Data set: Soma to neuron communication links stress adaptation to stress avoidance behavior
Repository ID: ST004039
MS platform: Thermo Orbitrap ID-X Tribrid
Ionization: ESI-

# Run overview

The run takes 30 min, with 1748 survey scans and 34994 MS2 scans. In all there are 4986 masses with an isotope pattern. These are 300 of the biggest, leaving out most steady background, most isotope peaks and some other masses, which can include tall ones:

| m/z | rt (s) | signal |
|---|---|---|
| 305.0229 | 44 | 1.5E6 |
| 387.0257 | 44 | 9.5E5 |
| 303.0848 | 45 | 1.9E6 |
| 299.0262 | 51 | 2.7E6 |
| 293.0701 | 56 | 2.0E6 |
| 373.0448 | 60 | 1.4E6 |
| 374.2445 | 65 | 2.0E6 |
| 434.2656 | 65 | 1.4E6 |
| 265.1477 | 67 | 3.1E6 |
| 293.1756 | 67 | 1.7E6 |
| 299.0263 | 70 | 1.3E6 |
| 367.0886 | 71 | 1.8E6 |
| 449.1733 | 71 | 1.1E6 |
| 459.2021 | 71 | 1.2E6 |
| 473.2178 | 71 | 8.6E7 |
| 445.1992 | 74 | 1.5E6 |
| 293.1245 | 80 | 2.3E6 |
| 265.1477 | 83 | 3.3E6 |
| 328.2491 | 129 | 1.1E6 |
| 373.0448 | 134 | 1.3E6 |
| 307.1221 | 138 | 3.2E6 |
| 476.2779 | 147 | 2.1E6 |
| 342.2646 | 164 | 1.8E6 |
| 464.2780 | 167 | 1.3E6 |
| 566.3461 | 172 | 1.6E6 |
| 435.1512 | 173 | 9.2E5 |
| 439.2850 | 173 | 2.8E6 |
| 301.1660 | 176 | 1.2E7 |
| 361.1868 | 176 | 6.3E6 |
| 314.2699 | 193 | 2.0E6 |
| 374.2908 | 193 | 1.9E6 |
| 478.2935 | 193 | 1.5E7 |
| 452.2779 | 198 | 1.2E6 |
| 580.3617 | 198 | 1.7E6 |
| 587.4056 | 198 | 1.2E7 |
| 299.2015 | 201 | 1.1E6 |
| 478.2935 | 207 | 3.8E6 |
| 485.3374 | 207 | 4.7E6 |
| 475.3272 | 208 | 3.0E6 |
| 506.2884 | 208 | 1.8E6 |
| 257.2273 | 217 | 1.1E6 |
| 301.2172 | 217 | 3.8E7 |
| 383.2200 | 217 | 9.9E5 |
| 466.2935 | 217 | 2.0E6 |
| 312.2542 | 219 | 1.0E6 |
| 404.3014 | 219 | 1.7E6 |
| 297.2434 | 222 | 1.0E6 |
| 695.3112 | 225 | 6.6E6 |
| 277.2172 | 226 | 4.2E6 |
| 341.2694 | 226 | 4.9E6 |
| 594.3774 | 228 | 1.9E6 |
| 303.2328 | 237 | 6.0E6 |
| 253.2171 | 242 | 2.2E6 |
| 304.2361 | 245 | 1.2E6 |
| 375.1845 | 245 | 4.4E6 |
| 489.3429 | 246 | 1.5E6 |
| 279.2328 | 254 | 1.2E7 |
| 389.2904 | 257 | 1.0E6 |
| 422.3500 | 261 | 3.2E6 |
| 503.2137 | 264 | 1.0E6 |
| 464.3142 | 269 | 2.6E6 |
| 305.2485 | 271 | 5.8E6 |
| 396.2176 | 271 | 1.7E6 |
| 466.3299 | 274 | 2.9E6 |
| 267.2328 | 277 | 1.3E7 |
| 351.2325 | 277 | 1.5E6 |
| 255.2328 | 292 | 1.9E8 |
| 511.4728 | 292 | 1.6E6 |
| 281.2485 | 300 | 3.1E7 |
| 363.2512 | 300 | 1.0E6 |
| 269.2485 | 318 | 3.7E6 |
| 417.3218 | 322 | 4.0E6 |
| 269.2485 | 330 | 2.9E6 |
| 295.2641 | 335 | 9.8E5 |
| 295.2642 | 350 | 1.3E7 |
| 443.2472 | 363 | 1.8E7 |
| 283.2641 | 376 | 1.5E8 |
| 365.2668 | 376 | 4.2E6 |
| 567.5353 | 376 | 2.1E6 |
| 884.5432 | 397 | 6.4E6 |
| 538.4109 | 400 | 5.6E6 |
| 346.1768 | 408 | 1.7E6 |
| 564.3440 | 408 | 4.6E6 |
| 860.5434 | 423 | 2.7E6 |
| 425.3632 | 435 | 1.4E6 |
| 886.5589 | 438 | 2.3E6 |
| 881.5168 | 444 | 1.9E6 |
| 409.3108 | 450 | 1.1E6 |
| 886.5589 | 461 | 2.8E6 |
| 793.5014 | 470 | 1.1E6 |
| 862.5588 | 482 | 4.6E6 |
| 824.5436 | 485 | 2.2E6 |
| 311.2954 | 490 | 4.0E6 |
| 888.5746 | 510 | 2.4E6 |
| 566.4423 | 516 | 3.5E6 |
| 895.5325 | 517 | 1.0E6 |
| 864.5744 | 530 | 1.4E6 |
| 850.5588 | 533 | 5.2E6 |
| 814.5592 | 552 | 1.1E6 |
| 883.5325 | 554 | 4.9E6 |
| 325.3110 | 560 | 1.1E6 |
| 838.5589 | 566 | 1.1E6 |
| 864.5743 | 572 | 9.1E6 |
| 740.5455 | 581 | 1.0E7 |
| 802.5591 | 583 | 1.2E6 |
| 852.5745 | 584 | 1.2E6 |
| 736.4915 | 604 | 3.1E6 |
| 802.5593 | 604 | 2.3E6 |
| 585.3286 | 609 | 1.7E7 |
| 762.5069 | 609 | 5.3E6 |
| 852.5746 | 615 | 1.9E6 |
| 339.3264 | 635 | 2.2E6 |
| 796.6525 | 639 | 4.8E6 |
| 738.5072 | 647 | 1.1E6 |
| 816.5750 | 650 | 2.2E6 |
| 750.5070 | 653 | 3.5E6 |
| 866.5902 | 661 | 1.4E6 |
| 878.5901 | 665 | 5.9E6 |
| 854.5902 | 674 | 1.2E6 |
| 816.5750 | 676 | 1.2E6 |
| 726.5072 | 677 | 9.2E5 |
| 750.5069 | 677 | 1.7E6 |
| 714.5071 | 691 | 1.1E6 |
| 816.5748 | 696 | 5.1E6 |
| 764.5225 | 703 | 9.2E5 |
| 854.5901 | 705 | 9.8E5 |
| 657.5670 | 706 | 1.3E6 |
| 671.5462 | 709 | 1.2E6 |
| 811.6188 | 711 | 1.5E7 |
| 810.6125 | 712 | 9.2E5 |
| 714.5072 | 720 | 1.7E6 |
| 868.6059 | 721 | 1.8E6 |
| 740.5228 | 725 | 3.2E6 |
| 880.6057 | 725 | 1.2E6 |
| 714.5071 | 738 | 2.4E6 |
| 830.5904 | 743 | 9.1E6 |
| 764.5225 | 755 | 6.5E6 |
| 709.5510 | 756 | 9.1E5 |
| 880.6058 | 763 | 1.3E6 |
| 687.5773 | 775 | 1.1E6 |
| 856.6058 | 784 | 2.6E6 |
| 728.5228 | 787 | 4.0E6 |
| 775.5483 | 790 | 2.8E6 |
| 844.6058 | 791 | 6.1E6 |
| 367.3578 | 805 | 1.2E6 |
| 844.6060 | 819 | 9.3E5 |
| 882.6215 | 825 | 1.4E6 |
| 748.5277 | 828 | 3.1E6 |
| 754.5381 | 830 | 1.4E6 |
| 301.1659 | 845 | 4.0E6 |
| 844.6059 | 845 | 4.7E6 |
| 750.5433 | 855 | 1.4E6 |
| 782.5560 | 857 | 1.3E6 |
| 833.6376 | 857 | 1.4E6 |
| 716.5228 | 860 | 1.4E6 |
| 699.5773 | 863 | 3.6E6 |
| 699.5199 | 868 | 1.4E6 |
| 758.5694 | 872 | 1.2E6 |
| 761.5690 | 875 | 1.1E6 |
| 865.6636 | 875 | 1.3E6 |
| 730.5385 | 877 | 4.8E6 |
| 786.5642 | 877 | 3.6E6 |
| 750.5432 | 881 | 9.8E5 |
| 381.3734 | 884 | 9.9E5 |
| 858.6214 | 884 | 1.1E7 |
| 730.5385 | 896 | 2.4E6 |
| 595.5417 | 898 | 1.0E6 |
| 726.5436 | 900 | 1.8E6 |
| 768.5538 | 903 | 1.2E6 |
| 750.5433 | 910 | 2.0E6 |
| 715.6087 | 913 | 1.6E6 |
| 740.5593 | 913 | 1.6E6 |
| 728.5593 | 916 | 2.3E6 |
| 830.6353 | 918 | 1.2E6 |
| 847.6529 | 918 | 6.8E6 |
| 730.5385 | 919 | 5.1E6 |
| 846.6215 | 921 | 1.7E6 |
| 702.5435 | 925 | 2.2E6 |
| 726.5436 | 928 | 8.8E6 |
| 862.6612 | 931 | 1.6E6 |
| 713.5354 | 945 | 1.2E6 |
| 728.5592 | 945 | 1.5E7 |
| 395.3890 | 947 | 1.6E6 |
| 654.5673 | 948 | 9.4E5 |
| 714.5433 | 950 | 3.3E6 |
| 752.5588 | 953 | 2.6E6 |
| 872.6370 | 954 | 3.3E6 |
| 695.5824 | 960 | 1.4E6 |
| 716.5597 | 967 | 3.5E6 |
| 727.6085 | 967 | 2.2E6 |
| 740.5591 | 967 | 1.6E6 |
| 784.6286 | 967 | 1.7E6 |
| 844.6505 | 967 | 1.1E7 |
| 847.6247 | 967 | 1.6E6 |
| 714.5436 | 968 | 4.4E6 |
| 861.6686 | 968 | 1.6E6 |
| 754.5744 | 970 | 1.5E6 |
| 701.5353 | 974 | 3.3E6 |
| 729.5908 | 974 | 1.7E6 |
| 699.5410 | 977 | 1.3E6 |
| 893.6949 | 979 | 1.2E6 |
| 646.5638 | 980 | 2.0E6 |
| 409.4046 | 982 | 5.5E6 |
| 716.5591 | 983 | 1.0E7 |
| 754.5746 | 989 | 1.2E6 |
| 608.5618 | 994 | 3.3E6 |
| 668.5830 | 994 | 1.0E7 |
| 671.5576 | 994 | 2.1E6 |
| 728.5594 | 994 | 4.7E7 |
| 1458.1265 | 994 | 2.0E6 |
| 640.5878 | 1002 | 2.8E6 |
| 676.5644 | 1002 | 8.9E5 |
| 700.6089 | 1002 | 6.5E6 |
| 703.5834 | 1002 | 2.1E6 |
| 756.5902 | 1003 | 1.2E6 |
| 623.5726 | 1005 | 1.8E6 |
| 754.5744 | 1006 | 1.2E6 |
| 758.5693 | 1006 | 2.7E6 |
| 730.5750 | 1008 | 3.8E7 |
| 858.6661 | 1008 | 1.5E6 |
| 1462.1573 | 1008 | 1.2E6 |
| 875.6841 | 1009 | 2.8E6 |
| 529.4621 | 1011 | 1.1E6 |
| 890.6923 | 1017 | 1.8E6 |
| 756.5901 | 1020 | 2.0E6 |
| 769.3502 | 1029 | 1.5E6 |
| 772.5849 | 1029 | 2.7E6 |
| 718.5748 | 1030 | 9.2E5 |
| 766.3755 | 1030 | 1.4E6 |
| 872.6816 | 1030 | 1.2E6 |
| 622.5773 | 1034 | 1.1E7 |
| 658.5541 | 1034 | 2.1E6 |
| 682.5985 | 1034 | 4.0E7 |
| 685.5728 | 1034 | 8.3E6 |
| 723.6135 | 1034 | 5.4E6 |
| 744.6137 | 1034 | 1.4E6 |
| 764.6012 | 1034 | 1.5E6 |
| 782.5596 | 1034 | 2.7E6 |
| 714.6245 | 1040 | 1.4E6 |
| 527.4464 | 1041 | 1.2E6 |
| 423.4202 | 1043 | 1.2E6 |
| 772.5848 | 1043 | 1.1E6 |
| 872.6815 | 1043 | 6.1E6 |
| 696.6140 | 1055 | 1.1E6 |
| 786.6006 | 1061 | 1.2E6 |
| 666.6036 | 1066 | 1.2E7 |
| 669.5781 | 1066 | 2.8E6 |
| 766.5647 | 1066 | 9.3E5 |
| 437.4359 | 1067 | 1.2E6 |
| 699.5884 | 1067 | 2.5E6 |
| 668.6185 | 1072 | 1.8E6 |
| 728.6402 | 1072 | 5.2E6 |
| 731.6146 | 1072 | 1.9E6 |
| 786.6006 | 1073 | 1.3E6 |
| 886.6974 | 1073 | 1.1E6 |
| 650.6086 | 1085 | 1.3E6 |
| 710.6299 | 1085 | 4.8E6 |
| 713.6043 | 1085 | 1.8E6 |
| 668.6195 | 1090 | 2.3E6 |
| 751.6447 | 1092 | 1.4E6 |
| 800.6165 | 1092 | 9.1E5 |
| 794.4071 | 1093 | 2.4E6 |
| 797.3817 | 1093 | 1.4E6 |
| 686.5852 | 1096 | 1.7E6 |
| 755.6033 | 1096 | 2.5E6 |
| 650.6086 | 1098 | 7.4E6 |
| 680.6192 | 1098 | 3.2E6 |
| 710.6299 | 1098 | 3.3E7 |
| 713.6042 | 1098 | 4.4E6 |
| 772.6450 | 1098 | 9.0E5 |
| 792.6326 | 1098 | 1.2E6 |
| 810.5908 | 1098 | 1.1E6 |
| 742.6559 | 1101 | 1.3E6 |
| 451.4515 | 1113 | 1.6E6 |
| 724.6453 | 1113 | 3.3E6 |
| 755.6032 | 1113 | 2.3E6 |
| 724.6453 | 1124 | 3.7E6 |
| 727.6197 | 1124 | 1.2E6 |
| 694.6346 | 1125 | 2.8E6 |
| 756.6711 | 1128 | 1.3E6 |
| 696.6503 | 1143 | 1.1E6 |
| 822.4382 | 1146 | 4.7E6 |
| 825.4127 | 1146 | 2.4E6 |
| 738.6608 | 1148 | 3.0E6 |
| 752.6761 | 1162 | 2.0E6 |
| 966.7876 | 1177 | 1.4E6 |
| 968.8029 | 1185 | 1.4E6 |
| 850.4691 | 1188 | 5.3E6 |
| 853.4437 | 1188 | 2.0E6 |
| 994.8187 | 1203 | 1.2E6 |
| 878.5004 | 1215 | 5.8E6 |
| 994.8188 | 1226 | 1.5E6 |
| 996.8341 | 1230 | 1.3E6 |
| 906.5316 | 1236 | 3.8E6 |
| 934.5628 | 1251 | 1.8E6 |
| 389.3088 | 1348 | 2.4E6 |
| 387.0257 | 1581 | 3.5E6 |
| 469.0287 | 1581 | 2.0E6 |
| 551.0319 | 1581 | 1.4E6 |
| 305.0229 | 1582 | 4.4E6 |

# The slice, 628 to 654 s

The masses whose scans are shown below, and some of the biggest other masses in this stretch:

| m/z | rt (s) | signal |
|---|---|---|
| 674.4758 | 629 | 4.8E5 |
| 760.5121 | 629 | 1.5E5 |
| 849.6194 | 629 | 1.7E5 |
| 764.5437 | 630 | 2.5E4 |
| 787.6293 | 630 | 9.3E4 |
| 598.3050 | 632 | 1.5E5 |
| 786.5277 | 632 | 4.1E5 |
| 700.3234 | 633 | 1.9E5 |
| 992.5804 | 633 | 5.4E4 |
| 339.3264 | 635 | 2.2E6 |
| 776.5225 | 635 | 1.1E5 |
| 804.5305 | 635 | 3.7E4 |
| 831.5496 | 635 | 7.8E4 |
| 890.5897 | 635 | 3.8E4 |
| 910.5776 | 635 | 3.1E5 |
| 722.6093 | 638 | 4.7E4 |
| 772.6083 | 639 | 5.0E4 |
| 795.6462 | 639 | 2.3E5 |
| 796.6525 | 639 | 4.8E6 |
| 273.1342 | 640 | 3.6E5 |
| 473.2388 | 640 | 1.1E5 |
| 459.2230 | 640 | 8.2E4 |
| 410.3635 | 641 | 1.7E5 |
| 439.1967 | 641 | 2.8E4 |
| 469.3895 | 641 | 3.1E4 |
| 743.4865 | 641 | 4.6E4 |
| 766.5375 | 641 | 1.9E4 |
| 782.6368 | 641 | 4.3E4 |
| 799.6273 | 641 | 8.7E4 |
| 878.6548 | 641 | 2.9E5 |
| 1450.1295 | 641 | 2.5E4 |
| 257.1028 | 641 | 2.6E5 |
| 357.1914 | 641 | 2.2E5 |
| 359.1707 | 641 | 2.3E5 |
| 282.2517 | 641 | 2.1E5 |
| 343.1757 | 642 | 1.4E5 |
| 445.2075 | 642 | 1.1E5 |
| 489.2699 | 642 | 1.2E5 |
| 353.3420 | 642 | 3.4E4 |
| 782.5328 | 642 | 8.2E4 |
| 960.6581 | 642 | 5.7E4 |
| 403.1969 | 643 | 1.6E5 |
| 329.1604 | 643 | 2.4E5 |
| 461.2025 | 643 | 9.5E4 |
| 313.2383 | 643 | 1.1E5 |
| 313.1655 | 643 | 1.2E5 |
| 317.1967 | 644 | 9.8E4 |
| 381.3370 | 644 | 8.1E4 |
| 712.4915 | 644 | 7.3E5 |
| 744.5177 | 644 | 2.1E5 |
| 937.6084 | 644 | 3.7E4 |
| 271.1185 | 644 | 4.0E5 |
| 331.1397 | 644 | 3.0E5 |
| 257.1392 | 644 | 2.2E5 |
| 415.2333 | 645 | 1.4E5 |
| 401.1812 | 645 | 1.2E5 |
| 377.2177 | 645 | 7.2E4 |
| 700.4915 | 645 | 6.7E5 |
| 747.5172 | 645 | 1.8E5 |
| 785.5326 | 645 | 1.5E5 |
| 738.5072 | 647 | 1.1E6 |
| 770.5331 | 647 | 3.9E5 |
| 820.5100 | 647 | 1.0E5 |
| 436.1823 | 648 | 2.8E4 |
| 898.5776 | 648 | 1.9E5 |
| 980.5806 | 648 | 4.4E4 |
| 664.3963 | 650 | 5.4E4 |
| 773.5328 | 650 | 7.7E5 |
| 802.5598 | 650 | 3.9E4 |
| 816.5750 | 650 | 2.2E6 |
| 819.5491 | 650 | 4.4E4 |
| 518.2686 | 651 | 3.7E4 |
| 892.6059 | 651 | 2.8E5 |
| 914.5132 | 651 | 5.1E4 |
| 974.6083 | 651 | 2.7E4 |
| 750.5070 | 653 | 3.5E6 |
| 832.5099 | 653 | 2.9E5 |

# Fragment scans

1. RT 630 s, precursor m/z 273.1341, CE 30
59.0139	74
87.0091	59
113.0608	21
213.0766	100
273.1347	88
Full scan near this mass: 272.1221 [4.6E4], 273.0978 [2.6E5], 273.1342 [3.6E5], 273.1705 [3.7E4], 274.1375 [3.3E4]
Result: Composition C13H21O6-; not identified further. (p = 1.00).
Peak formulas, by exact mass: 59.0139 C2H3O2- | 87.0091 C3H3O3- | 113.0608 C6H9O2- | 213.0766 C10H13O5- (C3H8O lost) | 273.1347 precursor

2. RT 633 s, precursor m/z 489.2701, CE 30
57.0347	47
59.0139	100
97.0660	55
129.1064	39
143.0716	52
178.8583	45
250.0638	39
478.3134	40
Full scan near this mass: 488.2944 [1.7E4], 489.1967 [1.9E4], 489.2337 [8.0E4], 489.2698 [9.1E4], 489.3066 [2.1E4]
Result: Best ion formula, uncertain: C24H41O10-. This ion alone may not settle the call. (p = 0.76) The spectrum may be mixed.
Peak formulas, by exact mass: 57.0347 C3H5O- | 59.0139 C2H3O2- | 97.0660 C6H9O- | 143.0716 C7H11O3- | 250.0638 C16H10O3-•

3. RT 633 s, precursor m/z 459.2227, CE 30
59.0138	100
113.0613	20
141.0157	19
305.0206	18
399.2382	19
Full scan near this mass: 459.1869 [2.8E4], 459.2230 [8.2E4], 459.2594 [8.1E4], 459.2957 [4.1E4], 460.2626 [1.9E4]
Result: Composition C22H35O10-; not identified further. This scan alone may not settle the call. (p = 0.91) The spectrum may be mixed.
Peak formulas, by exact mass: 59.0138 C2H3O2- | 113.0613 C6H9O2-

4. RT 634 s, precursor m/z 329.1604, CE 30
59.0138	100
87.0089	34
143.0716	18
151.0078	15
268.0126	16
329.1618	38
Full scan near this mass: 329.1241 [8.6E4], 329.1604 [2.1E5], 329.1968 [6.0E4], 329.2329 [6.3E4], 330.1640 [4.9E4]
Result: Composition C16H25O7-; not identified further. This scan alone may not settle the call. (p = 0.96) The spectrum may be mixed.
Peak formulas, by exact mass: 59.0138 C2H3O2- | 87.0089 C3H3O3- | 143.0716 C7H11O3- | 329.1618 precursor

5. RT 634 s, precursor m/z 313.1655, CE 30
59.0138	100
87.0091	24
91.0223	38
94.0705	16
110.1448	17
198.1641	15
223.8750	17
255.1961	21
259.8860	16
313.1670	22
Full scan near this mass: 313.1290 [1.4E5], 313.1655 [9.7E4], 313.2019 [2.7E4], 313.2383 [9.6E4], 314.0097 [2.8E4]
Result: Composition C16H25O6-; not identified further. This scan alone may not settle the call. The spectrum may be mixed.

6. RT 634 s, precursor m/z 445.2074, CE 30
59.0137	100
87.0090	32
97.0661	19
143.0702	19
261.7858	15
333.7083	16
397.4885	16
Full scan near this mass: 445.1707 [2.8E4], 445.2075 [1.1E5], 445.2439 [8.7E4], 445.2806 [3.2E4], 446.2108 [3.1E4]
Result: Best ion formula, uncertain: C21H33O10-. This scan alone may not settle the call. (p = 0.87) The spectrum may be mixed.
Peak formulas, by exact mass: 59.0137 C2H3O2- | 87.0090 C3H3O3- | 97.0661 C6H9O-

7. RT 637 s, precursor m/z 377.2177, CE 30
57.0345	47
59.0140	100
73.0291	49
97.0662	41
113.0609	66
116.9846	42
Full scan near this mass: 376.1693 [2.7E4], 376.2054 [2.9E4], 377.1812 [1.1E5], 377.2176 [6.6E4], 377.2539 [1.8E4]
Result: Best ion formula, uncertain: C18H33O8-. (p = 0.87) The spectrum may be mixed.
Peak formulas, by exact mass: 57.0345 C3H5O- | 59.0140 C2H3O2- | 73.0291 C3H5O2- | 97.0662 C6H9O- | 113.0609 C6H9O2-

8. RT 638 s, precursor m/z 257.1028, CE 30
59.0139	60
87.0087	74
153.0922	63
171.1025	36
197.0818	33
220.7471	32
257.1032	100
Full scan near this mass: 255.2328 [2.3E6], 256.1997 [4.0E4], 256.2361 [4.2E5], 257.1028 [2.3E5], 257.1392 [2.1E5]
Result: Composition C12H17O6-; not identified further. (p = 0.99).
Peak formulas, by exact mass: 59.0139 C2H3O2- | 87.0087 C3H3O3- | 153.0922 C9H13O2- | 171.1025 C9H15O3- (C3H2O3 lost) | 197.0818 C10H13O4- (C2H4O2 lost) | 257.1032 precursor

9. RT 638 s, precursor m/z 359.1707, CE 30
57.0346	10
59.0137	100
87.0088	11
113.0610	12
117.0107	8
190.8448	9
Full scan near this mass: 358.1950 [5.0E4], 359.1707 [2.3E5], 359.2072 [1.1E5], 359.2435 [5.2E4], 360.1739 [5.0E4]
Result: Composition C17H27O8-; not identified further. (p = 0.99).
Peak formulas, by exact mass: 57.0346 C3H5O- | 59.0137 C2H3O2- | 87.0088 C3H3O3- | 113.0610 C6H9O2-

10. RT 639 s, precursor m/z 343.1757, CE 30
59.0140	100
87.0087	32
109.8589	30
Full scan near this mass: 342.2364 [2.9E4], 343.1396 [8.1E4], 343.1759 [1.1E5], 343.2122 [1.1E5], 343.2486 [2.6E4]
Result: Composition C17H27O7-; not identified further. (p = 0.92).
Peak formulas, by exact mass: 59.0140 C2H3O2- | 87.0087 C3H3O3-

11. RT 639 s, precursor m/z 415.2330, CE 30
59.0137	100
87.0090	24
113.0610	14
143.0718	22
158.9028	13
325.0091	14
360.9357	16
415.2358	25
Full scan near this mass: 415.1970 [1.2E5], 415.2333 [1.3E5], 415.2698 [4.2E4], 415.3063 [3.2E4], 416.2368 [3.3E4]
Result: Composition C21H35O8-; not identified further. (p = 0.98).
Peak formulas, by exact mass: 59.0137 C2H3O2- | 87.0090 C3H3O3- | 113.0610 C6H9O2- | 143.0718 C7H11O3- | 415.2358 precursor

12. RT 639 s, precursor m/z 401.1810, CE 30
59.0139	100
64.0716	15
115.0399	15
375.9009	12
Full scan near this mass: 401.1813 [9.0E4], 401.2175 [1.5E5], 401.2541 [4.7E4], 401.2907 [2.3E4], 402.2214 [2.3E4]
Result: Composition C19H29O9-; not identified further. (p = 0.91).
Peak formulas, by exact mass: 59.0139 C2H3O2- | 115.0399 C5H7O3-

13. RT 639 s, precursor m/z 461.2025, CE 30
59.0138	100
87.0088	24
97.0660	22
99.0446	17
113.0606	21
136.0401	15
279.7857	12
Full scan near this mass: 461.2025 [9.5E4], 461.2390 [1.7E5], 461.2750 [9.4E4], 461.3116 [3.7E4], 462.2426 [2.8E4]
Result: Composition C21H33O11-; not identified further. (p = 0.99).
Peak formulas, by exact mass: 59.0138 C2H3O2- | 87.0088 C3H3O3- | 97.0660 C6H9O- | 99.0446 C5H7O2- | 113.0606 C6H9O2-

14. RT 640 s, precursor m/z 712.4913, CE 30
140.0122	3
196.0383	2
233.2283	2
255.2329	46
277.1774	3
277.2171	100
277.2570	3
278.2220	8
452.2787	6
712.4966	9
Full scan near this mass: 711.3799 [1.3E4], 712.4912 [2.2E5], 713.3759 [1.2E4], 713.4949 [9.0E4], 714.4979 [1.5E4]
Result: Level 3: PE 16:0_18:3 | C39H72NO8P | [M-H]-.
Peak formulas, by exact mass: 255.2329 C16H31O2- | 277.2171 C18H29O2- | 452.2787 C21H43NO7P- | 712.4966 precursor

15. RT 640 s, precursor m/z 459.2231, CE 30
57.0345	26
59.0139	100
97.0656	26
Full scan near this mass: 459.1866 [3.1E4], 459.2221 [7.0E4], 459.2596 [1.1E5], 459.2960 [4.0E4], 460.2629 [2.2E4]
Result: Composition C22H35O10-; not identified further. This ion alone may not settle the call. (p = 0.92).
Peak formulas, by exact mass: 57.0345 C3H5O- | 59.0139 C2H3O2- | 97.0656 C6H9O-

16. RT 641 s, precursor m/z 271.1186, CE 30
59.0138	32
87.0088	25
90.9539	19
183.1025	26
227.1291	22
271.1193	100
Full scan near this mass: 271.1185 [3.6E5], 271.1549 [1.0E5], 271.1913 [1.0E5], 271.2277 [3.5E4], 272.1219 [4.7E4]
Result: Composition C13H19O6-; not identified further. (p = 0.99).
Peak formulas, by exact mass: 59.0138 C2H3O2- | 87.0088 C3H3O3- | 183.1025 C10H15O3- (C3H4O3 lost) | 227.1291 C12H19O4- (CO2 lost) | 271.1193 precursor

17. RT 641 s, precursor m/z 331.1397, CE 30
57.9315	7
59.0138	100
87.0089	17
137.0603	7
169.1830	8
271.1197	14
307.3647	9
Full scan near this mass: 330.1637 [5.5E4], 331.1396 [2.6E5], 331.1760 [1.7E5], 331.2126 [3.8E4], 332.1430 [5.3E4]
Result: Composition C15H23O8-; not identified further. (p = 0.99).
Peak formulas, by exact mass: 59.0138 C2H3O2- | 87.0089 C3H3O3- | 137.0603 C8H9O2-

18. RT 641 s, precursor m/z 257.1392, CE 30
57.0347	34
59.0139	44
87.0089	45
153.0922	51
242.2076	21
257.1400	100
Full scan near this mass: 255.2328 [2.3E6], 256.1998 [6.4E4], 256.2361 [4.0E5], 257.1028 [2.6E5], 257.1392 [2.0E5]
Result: Composition C13H21O5-; not identified further. (p = 0.98).
Peak formulas, by exact mass: 57.0347 C3H5O- | 59.0139 C2H3O2- | 87.0089 C3H3O3- | 153.0922 C9H13O2- | 257.1400 precursor

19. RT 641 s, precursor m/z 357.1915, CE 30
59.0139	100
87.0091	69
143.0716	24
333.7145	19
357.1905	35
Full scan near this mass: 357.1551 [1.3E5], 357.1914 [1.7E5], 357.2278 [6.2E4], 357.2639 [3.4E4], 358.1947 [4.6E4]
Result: Composition C18H29O7-; not identified further. (p = 0.99).
Peak formulas, by exact mass: 59.0139 C2H3O2- | 87.0091 C3H3O3- | 143.0716 C7H11O3- | 357.1905 precursor

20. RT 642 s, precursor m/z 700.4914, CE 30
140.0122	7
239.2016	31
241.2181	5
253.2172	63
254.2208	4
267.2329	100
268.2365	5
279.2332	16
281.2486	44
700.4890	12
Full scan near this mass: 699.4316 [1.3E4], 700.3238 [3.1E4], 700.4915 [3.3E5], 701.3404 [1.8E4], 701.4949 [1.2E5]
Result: Lipid: PE 33:2 (C38H72NO8P, [M-H]-).
Peak formulas, by exact mass: 140.0122 C2H7NO4P- | 239.2016 C15H27O2- | 241.2181 C15H29O2- | 253.2172 C16H29O2- | 267.2329 C17H31O2- | 279.2332 C18H31O2- | 281.2486 C18H33O2- | 700.4890 precursor

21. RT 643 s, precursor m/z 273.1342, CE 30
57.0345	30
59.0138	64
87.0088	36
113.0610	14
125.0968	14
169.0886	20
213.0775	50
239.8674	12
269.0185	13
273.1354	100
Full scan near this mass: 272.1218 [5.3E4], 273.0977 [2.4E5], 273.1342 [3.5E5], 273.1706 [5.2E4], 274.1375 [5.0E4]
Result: Composition C13H21O6-; not identified further. (p = 1.00).
Peak formulas, by exact mass: 57.0345 C3H5O- | 59.0138 C2H3O2- | 87.0088 C3H3O3- | 113.0610 C6H9O2- | 125.0968 C8H13O- | 213.0775 C10H13O5- (C3H8O lost) | 273.1354 precursor

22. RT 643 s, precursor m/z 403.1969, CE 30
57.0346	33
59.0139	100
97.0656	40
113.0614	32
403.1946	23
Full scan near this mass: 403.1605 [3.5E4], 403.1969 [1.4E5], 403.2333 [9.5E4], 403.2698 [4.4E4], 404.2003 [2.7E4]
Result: Composition C19H31O9-; not identified further. (p = 0.99).
Peak formulas, by exact mass: 57.0346 C3H5O- | 59.0139 C2H3O2- | 97.0656 C6H9O- | 113.0614 C6H9O2- | 403.1946 precursor

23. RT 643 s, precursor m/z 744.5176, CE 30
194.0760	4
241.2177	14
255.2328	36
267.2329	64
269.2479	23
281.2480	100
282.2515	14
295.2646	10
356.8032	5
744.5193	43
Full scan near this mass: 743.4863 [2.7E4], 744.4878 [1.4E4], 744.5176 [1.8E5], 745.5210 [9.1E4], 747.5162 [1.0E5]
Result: Formula only (level 4): C40H76NO9P, [M-H]-.
Peak formulas, by exact mass: 241.2177 C15H29O2- | 255.2328 C16H31O2- | 267.2329 C17H31O2- | 269.2479 C17H33O2- | 281.2480 C18H33O2- | 295.2646 C19H35O2- | 744.5193 precursor

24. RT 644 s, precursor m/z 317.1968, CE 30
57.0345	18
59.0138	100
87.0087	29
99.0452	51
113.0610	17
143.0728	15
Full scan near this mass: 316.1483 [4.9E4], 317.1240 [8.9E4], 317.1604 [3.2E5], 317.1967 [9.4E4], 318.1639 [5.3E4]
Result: Composition C16H29O6-; not identified further. (p = 0.98).
Peak formulas, by exact mass: 57.0345 C3H5O- | 59.0138 C2H3O2- | 87.0087 C3H3O3- | 99.0452 C5H7O2- | 113.0610 C6H9O2-

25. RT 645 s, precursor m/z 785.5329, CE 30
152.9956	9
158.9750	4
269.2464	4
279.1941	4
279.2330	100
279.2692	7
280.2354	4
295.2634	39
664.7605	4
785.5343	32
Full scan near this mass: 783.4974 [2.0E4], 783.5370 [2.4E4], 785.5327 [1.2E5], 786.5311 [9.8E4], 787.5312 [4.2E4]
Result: PG 18:2_19:1, C43H79O10P, [M-H]-; phosphatidylglycerol (or its isomer BMP) by its class-specific fragments.
Peak formulas, by exact mass: 152.9956 C3H6O5P- | 279.2330 C18H31O2- | 279.2692 C19H35O- | 295.2634 C19H35O2- | 785.5343 precursor

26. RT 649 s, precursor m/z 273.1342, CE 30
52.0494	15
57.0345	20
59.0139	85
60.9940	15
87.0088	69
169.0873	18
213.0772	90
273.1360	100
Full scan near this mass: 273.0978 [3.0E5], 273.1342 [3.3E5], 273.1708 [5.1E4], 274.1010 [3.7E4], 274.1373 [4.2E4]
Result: Formula candidates: C13H21O6- 0.95. If right, neutral C13H22O6, [M-H]-. Assuming C13H21O6-: peaks explained: 213.0772 C10H13O5-, 169.0873 C9H13O3-, 87.0088 C3H3O3-, 60.9940 CHO3-, 59.0139 C2H3O2-, 57.0345 C3H5O-. The spectrum may be mixed.

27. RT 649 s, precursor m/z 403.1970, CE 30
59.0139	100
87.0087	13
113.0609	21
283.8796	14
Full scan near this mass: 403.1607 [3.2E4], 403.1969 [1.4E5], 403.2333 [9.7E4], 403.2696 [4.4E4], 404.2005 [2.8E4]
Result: Best ion formula, uncertain: C19H31O9-. (p = 0.85) The spectrum may be mixed.
Peak formulas, by exact mass: 59.0139 C2H3O2- | 87.0087 C3H3O3- | 113.0609 C6H9O2-

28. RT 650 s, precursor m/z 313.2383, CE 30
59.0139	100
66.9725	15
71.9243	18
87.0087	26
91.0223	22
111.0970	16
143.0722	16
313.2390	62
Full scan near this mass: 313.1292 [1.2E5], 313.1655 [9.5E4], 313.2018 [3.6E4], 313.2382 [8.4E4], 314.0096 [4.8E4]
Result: Best ion formula, uncertain: C18H33O4-. This scan alone may not settle the call. (p = 0.89) The spectrum may be mixed.
Peak formulas, by exact mass: 59.0139 C2H3O2- | 87.0087 C3H3O3- | 143.0722 C7H11O3- | 313.2390 precursor

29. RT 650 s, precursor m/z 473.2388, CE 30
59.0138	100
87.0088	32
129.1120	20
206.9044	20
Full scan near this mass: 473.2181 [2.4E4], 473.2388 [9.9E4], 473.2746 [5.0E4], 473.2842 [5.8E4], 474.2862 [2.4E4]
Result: Best ion formula, uncertain: C23H37O10-. This ion alone may not settle the call. (p = 0.75) The spectrum may be mixed.
Peak formulas, by exact mass: 59.0138 C2H3O2- | 87.0088 C3H3O3-

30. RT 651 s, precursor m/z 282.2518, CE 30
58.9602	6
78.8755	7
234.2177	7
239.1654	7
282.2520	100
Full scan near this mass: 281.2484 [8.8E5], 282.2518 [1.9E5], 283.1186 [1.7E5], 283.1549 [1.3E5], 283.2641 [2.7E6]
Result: Best ion formula, uncertain: C18H33O2-. What was isolated is the M+1 isotope of that ion.

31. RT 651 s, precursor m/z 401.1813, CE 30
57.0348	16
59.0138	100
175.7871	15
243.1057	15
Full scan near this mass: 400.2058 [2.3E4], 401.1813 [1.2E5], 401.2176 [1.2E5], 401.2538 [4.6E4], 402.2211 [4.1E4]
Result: Best ion formula, uncertain: C19H29O9-. (p = 0.63) The spectrum may be mixed.
Peak formulas, by exact mass: 57.0348 C3H5O- | 59.0138 C2H3O2-

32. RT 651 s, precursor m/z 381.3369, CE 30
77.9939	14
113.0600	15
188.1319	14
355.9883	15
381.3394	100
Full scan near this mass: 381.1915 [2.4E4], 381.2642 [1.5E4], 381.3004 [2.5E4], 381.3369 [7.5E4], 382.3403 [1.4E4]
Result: Composition C24H45O3-; not identified further. This scan alone may not settle the call. The spectrum may be mixed.

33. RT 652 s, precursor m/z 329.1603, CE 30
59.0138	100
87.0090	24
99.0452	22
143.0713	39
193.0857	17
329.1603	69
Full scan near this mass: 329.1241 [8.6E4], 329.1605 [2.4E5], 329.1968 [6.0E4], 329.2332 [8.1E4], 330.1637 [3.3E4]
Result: Composition C16H25O7-; not identified further. This scan alone may not settle the call. (p = 0.95) The spectrum may be mixed.
Peak formulas, by exact mass: 59.0138 C2H3O2- | 87.0090 C3H3O3- | 99.0452 C5H7O2- | 143.0713 C7H11O3- | 329.1603 precursor

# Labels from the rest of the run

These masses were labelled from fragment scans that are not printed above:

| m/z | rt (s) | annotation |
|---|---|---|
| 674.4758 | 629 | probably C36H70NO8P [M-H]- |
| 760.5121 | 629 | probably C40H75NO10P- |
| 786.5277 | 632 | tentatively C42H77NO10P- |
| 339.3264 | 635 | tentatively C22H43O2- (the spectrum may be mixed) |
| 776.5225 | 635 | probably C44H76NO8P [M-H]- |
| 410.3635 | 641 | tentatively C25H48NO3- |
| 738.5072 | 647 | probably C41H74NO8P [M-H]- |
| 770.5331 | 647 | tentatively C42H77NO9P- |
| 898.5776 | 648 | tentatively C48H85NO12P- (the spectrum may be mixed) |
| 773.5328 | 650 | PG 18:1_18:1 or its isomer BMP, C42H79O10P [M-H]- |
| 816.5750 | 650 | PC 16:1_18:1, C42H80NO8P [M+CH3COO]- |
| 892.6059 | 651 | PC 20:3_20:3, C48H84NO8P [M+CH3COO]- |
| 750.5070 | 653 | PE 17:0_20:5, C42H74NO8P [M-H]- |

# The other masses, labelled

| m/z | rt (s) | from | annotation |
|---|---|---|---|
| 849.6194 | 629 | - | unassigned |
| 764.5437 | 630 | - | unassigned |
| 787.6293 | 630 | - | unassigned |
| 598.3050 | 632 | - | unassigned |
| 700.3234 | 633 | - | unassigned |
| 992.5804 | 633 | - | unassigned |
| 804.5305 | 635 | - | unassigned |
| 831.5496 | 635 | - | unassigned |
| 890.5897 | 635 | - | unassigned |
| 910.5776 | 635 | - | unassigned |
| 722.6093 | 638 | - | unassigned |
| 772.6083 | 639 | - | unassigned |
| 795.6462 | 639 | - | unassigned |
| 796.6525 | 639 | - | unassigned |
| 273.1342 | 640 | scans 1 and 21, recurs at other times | C13H21O6- (perhaps background, or a peak's tail) |
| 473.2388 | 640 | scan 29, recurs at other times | tentatively C23H37O10- (the spectrum may be mixed) (perhaps background, or a peak's tail) |
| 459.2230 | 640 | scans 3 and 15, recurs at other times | probably C22H35O10- (the spectrum may be mixed) (perhaps background, or a peak's tail) |
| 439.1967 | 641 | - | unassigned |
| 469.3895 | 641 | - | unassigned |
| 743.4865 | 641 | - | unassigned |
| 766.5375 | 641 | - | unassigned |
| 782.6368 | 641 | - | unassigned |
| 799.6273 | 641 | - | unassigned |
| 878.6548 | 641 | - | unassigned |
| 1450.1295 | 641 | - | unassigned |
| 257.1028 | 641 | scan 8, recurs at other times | C12H17O6- (perhaps background, or a peak's tail) |
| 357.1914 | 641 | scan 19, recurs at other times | C18H29O7- (perhaps background, or a peak's tail) |
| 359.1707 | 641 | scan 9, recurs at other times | C17H27O8- (perhaps background, or a peak's tail) |
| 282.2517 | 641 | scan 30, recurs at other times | perhaps an isotope peak of C18H33O2- (perhaps background, or a peak's tail) |
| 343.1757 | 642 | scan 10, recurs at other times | C17H27O7- (perhaps background, or a peak's tail) |
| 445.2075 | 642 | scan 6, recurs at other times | tentatively C21H33O10- (the spectrum may be mixed) (perhaps background, or a peak's tail) |
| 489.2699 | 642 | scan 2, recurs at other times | tentatively C24H41O10- (the spectrum may be mixed) (perhaps background, or a peak's tail) |
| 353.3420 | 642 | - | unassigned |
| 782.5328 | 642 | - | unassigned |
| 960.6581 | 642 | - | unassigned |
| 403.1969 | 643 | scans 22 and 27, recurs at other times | C19H31O9- (perhaps background, or a peak's tail) |
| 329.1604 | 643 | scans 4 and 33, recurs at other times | probably C16H25O7- (the spectrum may be mixed) (perhaps background, or a peak's tail) |
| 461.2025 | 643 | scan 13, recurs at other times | C21H33O11- (perhaps background, or a peak's tail) |
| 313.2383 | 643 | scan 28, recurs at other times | tentatively C18H33O4- (the spectrum may be mixed) (perhaps background, or a peak's tail) |
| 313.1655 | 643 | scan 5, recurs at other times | probably C16H25O6- (the spectrum may be mixed) (perhaps background, or a peak's tail) |
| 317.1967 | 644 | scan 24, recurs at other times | C16H29O6- (perhaps background, or a peak's tail) |
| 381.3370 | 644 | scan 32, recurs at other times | probably C24H45O3- (the spectrum may be mixed) (perhaps background, or a peak's tail) |
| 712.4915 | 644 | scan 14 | PE 16:0_18:3, C39H72NO8P [M-H]- |
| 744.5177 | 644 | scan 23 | probably C40H76NO9P [M-H]- |
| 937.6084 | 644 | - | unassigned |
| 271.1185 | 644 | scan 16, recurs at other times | C13H19O6- (perhaps background, or a peak's tail) |
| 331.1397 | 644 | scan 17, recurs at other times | C15H23O8- (perhaps background, or a peak's tail) |
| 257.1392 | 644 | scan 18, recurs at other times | C13H21O5- (perhaps background, or a peak's tail) |
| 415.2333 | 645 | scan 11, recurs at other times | C21H35O8- (perhaps background, or a peak's tail) |
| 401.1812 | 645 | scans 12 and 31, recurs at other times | C19H29O9- (perhaps background, or a peak's tail) |
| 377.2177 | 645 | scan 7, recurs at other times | tentatively C18H33O8- (the spectrum may be mixed) (perhaps background, or a peak's tail) |
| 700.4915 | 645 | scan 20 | PE 33:2, C38H72NO8P [M-H]- |
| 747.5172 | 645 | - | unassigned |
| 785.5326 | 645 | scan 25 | PG 18:2_19:1 or its isomer BMP, C43H79O10P [M-H]- |
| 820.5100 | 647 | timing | probably [M-H+CH3COONa]- of the molecule that gives 738.5072 (C41H74NO8P) |
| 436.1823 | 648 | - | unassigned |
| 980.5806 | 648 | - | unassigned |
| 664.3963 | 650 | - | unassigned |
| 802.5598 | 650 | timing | probably [M+HCOO]- of the molecule that gives 816.5750 (PC 16:1_18:1) |
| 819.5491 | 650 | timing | probably [M+NO3]- of the molecule that gives 816.5750 (PC 16:1_18:1) |
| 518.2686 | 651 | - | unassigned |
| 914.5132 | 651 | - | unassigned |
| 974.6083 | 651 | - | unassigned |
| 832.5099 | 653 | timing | probably [M-H+CH3COONa]- of the molecule that gives 750.5070 (PE 17:0_20:5) |

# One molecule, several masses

- At 647 s, 2 masses probably come from one molecule, C41H74NO8P: 738.5072 [M-H]- and 820.5100 [M-H+CH3COONa]-.
- At 650 s, 3 masses probably come from one molecule, PC 16:1_18:1 (C42H80NO8P): 816.5750 [M+CH3COO]-, 802.5598 [M+HCOO]- and 819.5491 [M+NO3]-.
- At 653 s, 2 masses probably come from one molecule, PE 17:0_20:5 (C42H74NO8P): 750.5070 [M-H]- and 832.5099 [M-H+CH3COONa]-.